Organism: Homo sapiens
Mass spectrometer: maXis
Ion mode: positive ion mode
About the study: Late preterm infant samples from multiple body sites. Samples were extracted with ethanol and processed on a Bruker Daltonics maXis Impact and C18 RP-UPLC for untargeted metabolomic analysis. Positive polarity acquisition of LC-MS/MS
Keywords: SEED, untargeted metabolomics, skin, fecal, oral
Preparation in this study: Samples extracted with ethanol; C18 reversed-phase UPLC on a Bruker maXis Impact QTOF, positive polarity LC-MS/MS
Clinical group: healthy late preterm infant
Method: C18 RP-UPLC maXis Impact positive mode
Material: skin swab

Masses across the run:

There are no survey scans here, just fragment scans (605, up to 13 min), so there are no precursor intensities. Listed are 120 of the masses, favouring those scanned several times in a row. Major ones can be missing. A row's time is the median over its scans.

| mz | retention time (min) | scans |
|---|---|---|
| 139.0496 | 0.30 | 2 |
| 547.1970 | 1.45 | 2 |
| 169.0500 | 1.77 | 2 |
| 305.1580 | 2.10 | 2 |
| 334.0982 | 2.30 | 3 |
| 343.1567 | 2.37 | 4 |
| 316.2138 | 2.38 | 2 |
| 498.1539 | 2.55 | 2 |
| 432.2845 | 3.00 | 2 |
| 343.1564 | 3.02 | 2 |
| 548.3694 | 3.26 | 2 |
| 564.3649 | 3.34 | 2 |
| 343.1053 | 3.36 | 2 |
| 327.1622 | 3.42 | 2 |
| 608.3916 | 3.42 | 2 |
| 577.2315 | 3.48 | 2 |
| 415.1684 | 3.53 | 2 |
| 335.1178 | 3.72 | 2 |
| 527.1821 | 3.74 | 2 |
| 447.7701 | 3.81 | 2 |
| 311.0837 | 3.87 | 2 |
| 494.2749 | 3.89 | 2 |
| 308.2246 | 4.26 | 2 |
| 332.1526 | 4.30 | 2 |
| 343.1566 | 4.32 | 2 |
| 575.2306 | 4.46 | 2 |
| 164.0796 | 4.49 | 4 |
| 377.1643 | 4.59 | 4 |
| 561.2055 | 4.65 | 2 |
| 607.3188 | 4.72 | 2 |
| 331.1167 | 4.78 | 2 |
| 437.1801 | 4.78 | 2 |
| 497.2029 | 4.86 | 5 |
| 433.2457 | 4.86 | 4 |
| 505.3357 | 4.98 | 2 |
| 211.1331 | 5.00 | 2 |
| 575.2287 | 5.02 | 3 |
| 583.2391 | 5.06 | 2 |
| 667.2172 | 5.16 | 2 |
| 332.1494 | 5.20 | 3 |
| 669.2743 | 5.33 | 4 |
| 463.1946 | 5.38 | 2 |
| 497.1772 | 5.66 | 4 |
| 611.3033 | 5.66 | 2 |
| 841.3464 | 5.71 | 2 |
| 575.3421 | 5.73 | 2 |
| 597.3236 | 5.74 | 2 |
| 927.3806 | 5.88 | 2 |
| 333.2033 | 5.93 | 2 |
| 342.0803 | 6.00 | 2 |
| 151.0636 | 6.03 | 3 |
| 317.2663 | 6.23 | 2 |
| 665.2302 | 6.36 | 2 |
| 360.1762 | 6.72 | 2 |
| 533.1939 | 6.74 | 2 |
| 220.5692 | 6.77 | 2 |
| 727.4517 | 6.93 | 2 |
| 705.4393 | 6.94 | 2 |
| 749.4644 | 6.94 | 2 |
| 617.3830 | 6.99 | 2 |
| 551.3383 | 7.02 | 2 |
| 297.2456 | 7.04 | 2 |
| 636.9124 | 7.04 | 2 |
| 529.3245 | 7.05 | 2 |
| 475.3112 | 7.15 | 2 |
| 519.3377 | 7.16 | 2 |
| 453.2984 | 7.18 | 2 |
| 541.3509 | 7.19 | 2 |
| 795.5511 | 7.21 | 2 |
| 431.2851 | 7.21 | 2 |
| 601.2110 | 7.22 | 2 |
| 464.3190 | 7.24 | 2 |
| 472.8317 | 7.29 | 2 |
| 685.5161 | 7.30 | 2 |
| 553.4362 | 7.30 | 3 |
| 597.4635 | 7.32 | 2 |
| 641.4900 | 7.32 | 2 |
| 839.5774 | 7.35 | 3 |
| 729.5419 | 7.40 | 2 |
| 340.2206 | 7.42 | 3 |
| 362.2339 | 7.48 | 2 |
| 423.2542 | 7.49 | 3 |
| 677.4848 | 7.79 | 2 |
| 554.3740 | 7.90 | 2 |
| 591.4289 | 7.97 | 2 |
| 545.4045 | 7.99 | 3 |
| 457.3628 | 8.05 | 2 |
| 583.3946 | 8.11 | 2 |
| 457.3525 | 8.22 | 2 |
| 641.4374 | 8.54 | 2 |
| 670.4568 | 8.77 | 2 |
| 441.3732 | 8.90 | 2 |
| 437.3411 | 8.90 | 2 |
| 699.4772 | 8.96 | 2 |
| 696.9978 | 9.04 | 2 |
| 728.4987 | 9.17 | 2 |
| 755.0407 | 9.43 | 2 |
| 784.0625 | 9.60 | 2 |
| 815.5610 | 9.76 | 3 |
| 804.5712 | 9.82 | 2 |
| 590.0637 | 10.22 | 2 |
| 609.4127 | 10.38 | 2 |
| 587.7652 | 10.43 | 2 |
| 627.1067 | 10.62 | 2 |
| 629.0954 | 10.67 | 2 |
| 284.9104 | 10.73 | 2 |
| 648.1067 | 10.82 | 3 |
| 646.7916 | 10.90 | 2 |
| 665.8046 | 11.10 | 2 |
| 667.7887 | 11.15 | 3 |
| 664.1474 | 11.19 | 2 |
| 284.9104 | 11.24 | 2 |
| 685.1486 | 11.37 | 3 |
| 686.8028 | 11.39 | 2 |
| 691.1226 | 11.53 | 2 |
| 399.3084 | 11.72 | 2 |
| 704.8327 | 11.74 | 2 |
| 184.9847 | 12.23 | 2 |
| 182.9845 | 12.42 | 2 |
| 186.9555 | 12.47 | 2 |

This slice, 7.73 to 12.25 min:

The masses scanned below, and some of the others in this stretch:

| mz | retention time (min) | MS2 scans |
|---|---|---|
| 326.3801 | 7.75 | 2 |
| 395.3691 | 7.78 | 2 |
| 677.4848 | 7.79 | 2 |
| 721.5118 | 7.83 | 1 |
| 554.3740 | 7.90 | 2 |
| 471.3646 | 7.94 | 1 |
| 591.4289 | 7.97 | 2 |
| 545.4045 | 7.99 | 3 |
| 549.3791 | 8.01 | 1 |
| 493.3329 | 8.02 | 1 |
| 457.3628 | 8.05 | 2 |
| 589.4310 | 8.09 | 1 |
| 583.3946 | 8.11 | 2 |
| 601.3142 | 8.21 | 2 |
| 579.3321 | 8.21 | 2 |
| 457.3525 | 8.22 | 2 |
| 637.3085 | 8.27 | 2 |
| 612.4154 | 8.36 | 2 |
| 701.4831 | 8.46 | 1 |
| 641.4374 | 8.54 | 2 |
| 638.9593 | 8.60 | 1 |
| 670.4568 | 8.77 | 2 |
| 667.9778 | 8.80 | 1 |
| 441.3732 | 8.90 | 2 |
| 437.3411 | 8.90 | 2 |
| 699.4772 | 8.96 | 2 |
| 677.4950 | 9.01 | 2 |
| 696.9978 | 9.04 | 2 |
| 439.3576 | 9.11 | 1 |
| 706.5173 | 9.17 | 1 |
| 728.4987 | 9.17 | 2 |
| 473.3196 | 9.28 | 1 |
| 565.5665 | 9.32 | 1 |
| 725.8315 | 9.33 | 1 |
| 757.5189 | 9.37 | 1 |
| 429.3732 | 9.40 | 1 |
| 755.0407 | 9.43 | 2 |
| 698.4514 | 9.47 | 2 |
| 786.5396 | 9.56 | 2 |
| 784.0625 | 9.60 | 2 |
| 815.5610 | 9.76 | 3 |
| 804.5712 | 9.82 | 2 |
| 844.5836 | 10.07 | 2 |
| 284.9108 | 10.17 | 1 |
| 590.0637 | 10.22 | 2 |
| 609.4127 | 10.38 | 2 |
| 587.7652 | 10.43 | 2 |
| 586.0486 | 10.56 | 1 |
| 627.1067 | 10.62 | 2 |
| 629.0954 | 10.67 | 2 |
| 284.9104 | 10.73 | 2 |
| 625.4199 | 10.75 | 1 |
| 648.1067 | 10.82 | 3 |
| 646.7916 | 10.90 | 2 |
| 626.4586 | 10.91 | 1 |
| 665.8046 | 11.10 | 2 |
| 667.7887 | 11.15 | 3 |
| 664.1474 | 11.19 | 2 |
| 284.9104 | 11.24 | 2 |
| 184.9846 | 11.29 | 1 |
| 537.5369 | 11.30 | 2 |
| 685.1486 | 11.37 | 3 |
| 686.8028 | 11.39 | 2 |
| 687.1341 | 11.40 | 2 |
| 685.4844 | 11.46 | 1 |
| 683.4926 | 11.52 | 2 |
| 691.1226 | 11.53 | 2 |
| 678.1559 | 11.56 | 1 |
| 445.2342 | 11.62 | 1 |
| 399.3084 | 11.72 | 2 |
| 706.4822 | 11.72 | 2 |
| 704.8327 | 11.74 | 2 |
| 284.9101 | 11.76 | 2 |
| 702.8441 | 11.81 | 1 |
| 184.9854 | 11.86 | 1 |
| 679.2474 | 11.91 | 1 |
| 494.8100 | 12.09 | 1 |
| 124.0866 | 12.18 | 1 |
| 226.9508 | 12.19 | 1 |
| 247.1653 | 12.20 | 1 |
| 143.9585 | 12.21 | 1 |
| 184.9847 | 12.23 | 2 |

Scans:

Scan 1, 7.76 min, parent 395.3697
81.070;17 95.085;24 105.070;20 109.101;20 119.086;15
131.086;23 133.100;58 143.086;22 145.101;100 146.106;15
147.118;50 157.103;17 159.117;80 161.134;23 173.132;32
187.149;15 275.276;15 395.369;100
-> Best ion formula, uncertain: C29H47+. Confidence 0.88.
Possible structures (probability):
- Ikshusterol, CCC(CCC(C)C1CCC2C3C(O)C=C4CC(O)CCC4(C)C3CCC12C)C(C)C as [M+H-2H2O]+ 0.19
- Stigmast-4-ene-3,6-diol, CCC(CCC(C)C1CCC2C3CC(O)C4=CC(O)CCC4(C)C3CCC12C)C(C)C as [M+H-2H2O]+ 0.04
- CCC(CCC(C)C1CCC2C3C=CC4=CC=CCC4(C)C3CCC12C)C(C)C as [M+H]+ 0.04
- none of these 0.73
Peak assignments:
- 81.070 = C6H9+
- 95.085 = C7H11+
- 105.070 = C8H9+
- 109.101 = C8H13+
- 119.086 = C9H11+
- 131.086 = C10H11+
- 133.100 = C10H13+
- 143.086 = C11H11+
- 145.101 = C11H13+
- 147.118 = C11H15+
- 157.103 = C12H13+
- 159.117 = C12H15+
- 161.134 = C12H17+
- 173.132 = C13H17+
- 187.149 = C14H19+
- 275.276 = C20H35+
- 395.369 = precursor

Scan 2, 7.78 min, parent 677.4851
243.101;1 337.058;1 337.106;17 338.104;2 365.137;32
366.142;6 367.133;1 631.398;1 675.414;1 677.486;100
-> Best ion formula, uncertain: C34H70NaO11+. This ion alone may not settle the call.

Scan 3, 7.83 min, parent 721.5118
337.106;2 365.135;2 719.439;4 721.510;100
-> Best ion formula, uncertain: C36H74NaO12+. This ion alone may not settle the call.

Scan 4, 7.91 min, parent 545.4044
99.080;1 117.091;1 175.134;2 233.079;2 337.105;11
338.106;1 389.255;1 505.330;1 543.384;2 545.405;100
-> Best ion formula, uncertain: C28H58NaO8+. This ion alone may not settle the call.

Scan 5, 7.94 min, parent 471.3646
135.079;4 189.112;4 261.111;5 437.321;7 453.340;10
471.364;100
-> Best ion formula, uncertain: C29H47N2O3+. This scan alone may not settle the call.

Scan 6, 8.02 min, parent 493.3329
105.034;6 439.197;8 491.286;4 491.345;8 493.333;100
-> Best ion formula, uncertain: C30H46NaO4+. This ion alone may not settle the call.

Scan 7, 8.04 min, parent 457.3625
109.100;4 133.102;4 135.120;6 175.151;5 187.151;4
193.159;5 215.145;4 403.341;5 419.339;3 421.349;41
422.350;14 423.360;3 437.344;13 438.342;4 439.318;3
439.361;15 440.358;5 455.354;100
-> Best ion formula, uncertain: C30H47O3+. What was isolated is the M+2 isotope of that ion. Confidence 0.64.

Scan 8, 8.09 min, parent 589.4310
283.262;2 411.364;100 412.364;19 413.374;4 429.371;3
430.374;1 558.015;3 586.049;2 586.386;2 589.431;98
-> Best ion formula, uncertain: C30H62NaO9+. This ion alone may not settle the call. Confidence 0.64.

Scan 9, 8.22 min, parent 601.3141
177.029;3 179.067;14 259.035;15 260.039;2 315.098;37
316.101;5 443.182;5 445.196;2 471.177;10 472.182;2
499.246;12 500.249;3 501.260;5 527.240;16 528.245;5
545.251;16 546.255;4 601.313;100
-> C28H51NaO10P+; most likely C28H51O10P as [M+Na]+. No structure assigned. This scan alone may not settle the call. Confidence 0.78.
Peak assignments:
- 177.029 = C4H11NaO4P+
- 179.067 = C8H12NaO3+
- 443.182 = C19H33NaO8P+
- 471.177 = C20H33NaO9P+
- 527.240 = C24H41NaO9P+ (loss of C4H10O)
- 545.251 = C24H43NaO10P+ (loss of C4H8)
- 601.313 = precursor

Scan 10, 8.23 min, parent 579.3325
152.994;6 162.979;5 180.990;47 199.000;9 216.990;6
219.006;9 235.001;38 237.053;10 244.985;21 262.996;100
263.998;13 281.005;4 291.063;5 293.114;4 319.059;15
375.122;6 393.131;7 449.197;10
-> Comes out with scan 9, and the two masses fit one molecule, C28H51O10P, as [M+Na]+ there and [M+H]+ here. The ion is then C28H52O10P+.
Possible structures for C28H51O10P [M+H]+ (probability):
- CCCCOC(=O)CC(C(=O)OCCCC)P(=O)(OCCCC)C(CC(=O)OCCCC)C(=O)OCCCC (in silico) 0.13
- none of these 0.87
Peak assignments:
- 152.994 = C3H6O5P+
- 162.979 = C4H4O5P+
- 180.990 = C4H6O6P+
- 199.000 = C4H8O7P+
- 216.990 = C7H6O6P+
- 244.985 = C8H6O7P+
- 293.114 = C12H22O6P+
- 393.131 = C16H26O9P+
- 449.197 = C20H34O9P+

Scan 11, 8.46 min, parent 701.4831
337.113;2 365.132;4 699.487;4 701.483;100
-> Best ion formula, uncertain: C36H70NaO11+. This scan alone may not settle the call.

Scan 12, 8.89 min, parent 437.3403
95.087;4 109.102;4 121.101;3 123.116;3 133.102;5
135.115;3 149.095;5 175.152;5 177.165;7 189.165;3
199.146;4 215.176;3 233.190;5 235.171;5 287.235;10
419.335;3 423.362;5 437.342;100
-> Ion formula C30H45O2+; adduct and structure open. This scan alone may not settle the call. Confidence 0.96.
Possible structures for C30H44O2 [M+H]+ (probability):
- CC1CCC2(C)CCC3(C)C(=CC(=O)C4C5(C)C=CC(=O)C(C)(C)C5CCC43C)C2C1C (in silico) 0.05
- CC1(C)CCC2(C)CCC3(C)C(C(=O)C=C4C5(C)C=CC(=O)C(C)(C)C5CCC43C)C2C1 0.05
- CC1(C)CCC2(C)CCC3(C)C(=CC(=O)C4C5(C)C=CC(=O)C(C)(C)C5CCC43C)C2C1 (in silico) 0.03
- none of these 0.87
Peak assignments:
- 95.087 = C7H11+
- 109.102 = C8H13+
- 121.101 = C9H13+
- 123.116 = C9H15+
- 133.102 = C10H13+
- 135.115 = C10H15+
- 149.095 = C10H13O+
- 177.165 = C13H21+
- 189.165 = C14H21+
- 233.190 = C16H25O+
- 235.171 = C15H23O2+
- 287.235 = C20H31O+
- 419.335 = C30H43O+ (loss of H2O)
- 437.342 = precursor

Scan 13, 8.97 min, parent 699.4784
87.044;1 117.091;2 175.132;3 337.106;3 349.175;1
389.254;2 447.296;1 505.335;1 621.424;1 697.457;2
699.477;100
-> Best ion formula, uncertain: C38H69NO8P+. What was isolated is the M+1 isotope of that ion. Confidence 0.52.

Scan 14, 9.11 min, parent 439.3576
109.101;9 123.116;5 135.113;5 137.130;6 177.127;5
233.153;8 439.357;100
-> Best ion formula, uncertain: C30H47O2+. Confidence 0.74.
Possible structures for C30H46O2 [M+H]+ (probability):
- CC1(C)CCC2(C)CC=C3C4(C)CCC5C(C)(C)C(=O)CCC5(C)C4C4OC4C3(C)C2C1 0.19
- CC(C)=CCCC(C)=CCCC(C)=CCCC=C(C)CCC=C(C)CCC1=C(C)C(=O)O1 0.03
- none of these 0.78
Peak assignments:
- 109.101 = C8H13+
- 123.116 = C9H15+
- 177.127 = C12H17O+
- 233.153 = C15H21O2+
- 439.357 = precursor

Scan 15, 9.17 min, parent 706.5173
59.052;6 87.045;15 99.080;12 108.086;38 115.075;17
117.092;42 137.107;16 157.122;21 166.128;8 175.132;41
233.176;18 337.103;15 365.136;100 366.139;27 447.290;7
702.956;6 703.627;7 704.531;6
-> Best ion formula, uncertain: C41H73NO6P+. This ion alone may not settle the call.

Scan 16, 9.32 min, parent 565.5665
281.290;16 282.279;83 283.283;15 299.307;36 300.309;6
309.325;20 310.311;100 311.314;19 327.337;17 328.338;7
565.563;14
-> Likely N-[2-(hexadecanoylamino)ethyl]octadecanamide, CCCCCCCCCCCCCCCCCC(=O)NCCNC(=O)CCCCCCCCCCCCCCC or a close isomer (C36H72N2O2, [M+H]+). Confidence 0.73.
Peak assignments:
- 282.279 = C18H36NO+
- 299.307 = C18H39N2O+
- 309.325 = C20H41N2+
- 310.311 = C20H40NO+
- 327.337 = C20H43N2O+
- 565.563 = precursor

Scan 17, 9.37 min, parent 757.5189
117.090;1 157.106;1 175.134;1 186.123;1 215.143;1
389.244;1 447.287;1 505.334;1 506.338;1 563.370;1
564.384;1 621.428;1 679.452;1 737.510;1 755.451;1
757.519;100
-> Best ion formula, uncertain: C42H75N2NaO6P+. This ion alone may not settle the call.

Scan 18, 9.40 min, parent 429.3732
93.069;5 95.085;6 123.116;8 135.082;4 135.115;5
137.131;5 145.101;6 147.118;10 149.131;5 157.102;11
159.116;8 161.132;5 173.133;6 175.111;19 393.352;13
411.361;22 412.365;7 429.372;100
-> [M+H]+ of C29H48O2; a weak lead is CCC(CCC(C)C1CCC2C3C(=O)C=C4CC(O)CCC4(C)C3CCC12C)C(C)C or something close to it. Confidence 0.50.
Possible structures for C29H48O2 [M+H]+ (probability):
- CCC(CCC(C)C1CCC2C3C(=O)C=C4CC(O)CCC4(C)C3CCC12C)C(C)C 0.24
- 6alpha-hydroxystigmast-4-en-3-one, CCC(CCC(C)C1CCC2C3CC(O)C4=CC(=O)CCC4(C)C3CCC12C)C(C)C 0.10
- CCC(CCC(C)C1CCC2C3C(C=O)=C4CC(O)CCC4(C)C3CCC12C)C(C)C 0.05
- none of these 0.61
Peak assignments:
- 93.069 = C7H9+
- 95.085 = C7H11+
- 123.116 = C9H15+
- 135.082 = C9H11O+
- 135.115 = C10H15+
- 137.131 = C10H17+
- 145.101 = C11H13+
- 147.118 = C11H15+
- 149.131 = C11H17+
- 157.102 = C12H13+
- 159.116 = C12H15+
- 161.132 = C12H17+
- 173.133 = C13H17+
- 175.111 = C12H15O+
- 393.352 = C29H45+ (loss of 2 H2O)
- 411.361 = C29H47O+ (loss of H2O)
- 429.372 = precursor

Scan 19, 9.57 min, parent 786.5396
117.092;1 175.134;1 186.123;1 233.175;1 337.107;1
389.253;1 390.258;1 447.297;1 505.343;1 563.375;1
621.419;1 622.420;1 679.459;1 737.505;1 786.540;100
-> Best ion formula, uncertain: C44H78NNaO7P+. This ion alone may not settle the call.

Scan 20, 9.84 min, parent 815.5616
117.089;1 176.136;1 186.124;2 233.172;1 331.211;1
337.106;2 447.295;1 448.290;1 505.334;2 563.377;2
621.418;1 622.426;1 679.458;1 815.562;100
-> Best ion formula, uncertain: C46H81NaO8P+. This ion alone may not settle the call. Confidence 0.72.

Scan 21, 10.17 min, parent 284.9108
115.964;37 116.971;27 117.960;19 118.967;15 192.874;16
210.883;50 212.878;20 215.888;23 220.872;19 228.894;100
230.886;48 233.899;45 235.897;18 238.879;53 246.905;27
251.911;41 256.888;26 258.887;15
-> Reads as inorganic or metal-containing ion. Confidence 0.80.

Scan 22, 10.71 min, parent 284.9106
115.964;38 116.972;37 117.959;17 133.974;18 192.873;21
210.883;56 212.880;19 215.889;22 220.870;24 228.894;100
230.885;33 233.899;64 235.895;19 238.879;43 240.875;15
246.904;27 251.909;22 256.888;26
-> Reads as inorganic or metal-containing ion. Confidence 0.80.

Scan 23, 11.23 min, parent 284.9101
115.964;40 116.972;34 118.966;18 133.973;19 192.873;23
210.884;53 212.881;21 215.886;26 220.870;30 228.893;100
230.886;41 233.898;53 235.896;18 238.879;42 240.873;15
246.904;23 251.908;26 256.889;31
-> Reads as inorganic or metal-containing ion. Confidence 0.80.

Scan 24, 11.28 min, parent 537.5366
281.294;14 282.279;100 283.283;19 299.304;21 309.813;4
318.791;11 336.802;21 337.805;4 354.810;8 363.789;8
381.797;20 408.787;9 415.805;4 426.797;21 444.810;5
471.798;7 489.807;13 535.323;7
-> [M+H]+ of C34H68N2O2; a weak lead is N-[2-(hexadecanoylamino)ethyl]hexadecanamide, CCCCCCCCCCCCCCCC(=O)NCCNC(=O)CCCCCCCCCCCCCCC or something close to it. Confidence 0.65.
Peak assignments:
- 281.294 = C18H37N2+
- 282.279 = C18H36NO+
- 299.304 = C18H39N2O+

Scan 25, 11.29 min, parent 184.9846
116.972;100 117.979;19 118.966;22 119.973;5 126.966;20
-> Reads as inorganic or metal-containing ion. Confidence 0.80.

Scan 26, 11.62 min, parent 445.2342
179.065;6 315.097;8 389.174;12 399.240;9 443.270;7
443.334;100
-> Best ion formula, uncertain: C20H39NaO7P+. This ion alone may not settle the call. Much of the strong signal is not assigned to this ion.

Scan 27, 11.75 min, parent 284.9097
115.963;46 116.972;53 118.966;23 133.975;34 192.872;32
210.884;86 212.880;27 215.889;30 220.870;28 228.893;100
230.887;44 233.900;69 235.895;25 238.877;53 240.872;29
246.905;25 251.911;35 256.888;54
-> Reads as inorganic or metal-containing ion. Confidence 0.80.

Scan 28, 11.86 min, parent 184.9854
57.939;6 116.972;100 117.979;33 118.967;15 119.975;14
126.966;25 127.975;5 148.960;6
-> Reads as inorganic or metal-containing ion. Confidence 0.80.

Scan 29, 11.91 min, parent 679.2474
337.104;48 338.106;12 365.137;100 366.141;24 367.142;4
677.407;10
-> Ranked ion formulas (unconfirmed): C29H43O18+ 0.22. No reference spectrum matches.

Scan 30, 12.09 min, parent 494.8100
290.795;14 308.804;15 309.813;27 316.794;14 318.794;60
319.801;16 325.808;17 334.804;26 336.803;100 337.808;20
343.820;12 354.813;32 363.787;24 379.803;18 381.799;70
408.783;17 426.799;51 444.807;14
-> Reads as inorganic or metal-containing ion. Confidence 0.80.

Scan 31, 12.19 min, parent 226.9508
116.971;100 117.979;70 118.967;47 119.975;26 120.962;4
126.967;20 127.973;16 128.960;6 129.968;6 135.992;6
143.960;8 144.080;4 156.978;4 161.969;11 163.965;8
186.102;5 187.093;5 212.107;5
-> Reads as salt cluster ion. Confidence 0.80.

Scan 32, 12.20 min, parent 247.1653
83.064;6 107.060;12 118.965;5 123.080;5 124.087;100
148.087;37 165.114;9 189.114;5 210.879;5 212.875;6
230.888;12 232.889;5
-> Best ion formula, uncertain: C12H19N6+. Confidence 0.74.
Peak assignments:
- 107.060 = C6H7N2+
- 124.087 = C6H10N3+
- 148.087 = C8H10N3+ (loss of C4H9N3)
- 165.114 = C8H13N4+ (loss of C4H6N2)
- 189.114 = C10H13N4+ (loss of C2H6N2)

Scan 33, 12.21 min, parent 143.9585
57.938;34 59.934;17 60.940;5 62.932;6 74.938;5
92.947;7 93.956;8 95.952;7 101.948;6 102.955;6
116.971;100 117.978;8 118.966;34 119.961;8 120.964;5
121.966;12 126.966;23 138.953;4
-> Reads as inorganic or metal-containing ion. Confidence 0.80.

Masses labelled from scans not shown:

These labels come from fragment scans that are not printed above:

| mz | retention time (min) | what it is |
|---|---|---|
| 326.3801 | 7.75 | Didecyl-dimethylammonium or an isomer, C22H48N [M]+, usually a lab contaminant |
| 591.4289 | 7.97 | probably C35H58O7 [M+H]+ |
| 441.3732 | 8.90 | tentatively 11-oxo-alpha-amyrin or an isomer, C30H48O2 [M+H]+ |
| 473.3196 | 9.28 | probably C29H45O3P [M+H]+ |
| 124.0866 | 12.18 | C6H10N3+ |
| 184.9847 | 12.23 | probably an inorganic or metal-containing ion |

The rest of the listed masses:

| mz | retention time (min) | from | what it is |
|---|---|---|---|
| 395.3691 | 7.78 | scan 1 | tentatively C29H47+ |
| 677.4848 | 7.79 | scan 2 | tentatively C34H70NaO11+ |
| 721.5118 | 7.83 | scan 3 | tentatively C36H74NaO12+ |
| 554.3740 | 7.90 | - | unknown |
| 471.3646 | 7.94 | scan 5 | tentatively C29H47N2O3+ |
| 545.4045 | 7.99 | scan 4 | tentatively C28H58NaO8+ |
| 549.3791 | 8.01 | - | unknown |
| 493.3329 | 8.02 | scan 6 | tentatively C30H46NaO4+ |
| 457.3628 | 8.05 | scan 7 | perhaps an isotope peak of C30H47O3+ |
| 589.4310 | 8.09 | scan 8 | tentatively C30H62NaO9+ |
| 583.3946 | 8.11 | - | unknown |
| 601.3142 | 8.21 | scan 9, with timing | probably [M+Na]+ of the molecule that gives 579.3321 (C28H51O10P) |
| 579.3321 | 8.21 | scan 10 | probably C28H51O10P [M+H]+ |
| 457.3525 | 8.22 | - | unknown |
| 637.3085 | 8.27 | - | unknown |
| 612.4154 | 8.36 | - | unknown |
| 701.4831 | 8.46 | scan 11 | tentatively C36H70NaO11+ |
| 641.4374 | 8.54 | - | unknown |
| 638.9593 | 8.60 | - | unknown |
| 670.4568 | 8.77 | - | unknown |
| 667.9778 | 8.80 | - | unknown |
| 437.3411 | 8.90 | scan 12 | probably C30H45O2+ |
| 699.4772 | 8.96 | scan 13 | perhaps an isotope peak of C38H69NO8P+ |
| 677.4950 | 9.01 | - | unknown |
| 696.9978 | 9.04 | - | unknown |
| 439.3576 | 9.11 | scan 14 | tentatively C30H47O2+ |
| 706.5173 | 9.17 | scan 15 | tentatively C41H73NO6P+ |
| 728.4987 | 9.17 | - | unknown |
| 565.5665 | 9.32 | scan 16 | likely N-[2-(hexadecanoylamino)ethyl]octadecanamide or an isomer, C36H72N2O2 [M+H]+, usually a lab contaminant |
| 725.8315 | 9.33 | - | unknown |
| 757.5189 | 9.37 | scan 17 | tentatively C42H75N2NaO6P+ |
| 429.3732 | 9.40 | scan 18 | tentatively CCC(CCC(C)C1CCC2C3C(=O)C=C4CC(O)CCC4(C)C3CCC12C)C(C)C or an isomer, C29H48O2 [M+H]+ |
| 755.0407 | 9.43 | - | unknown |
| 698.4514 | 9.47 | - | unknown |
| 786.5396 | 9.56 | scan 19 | tentatively C44H78NNaO7P+ |
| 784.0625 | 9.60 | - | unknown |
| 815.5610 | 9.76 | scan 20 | tentatively C46H81NaO8P+ |
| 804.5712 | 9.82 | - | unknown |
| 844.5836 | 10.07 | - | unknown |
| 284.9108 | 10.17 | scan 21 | probably an inorganic or metal-containing ion |
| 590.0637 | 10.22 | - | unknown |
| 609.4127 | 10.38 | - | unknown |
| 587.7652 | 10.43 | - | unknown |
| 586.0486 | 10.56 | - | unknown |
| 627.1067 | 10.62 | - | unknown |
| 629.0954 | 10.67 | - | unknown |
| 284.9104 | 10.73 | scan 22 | probably an inorganic or metal-containing ion |
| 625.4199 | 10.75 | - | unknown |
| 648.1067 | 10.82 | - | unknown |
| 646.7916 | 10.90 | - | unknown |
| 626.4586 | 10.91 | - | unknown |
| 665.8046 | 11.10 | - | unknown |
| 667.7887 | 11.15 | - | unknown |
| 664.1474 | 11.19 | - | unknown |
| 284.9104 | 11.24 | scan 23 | probably an inorganic or metal-containing ion |
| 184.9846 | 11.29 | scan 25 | probably an inorganic or metal-containing ion |
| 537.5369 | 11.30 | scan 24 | tentatively N-[2-(hexadecanoylamino)ethyl]hexadecanamide or an isomer, C34H68N2O2 [M+H]+, usually a lab contaminant |
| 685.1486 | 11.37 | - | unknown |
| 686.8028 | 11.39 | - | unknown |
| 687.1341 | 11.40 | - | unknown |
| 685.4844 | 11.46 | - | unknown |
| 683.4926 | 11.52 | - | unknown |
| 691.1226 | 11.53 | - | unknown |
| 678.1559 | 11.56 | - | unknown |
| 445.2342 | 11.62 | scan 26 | tentatively C20H39NaO7P+ (the spectrum may be mixed) |
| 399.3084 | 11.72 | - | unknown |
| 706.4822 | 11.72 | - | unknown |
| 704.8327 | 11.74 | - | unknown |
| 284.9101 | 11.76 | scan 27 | probably an inorganic or metal-containing ion |
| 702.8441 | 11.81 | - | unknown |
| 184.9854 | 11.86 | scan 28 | probably an inorganic or metal-containing ion |
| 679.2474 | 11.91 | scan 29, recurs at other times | unknown (perhaps background, or a peak's tail) |
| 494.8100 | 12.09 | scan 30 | probably an inorganic or metal-containing ion |
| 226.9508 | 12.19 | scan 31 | probably a salt cluster ion |
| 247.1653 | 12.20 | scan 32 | tentatively C12H19N6+ |
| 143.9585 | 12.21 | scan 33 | probably an inorganic or metal-containing ion |

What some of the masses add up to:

- At 8.21 min, 2 masses probably come from one molecule, C28H51O10P: 579.3321 [M+H]+ and 601.3142 [M+Na]+.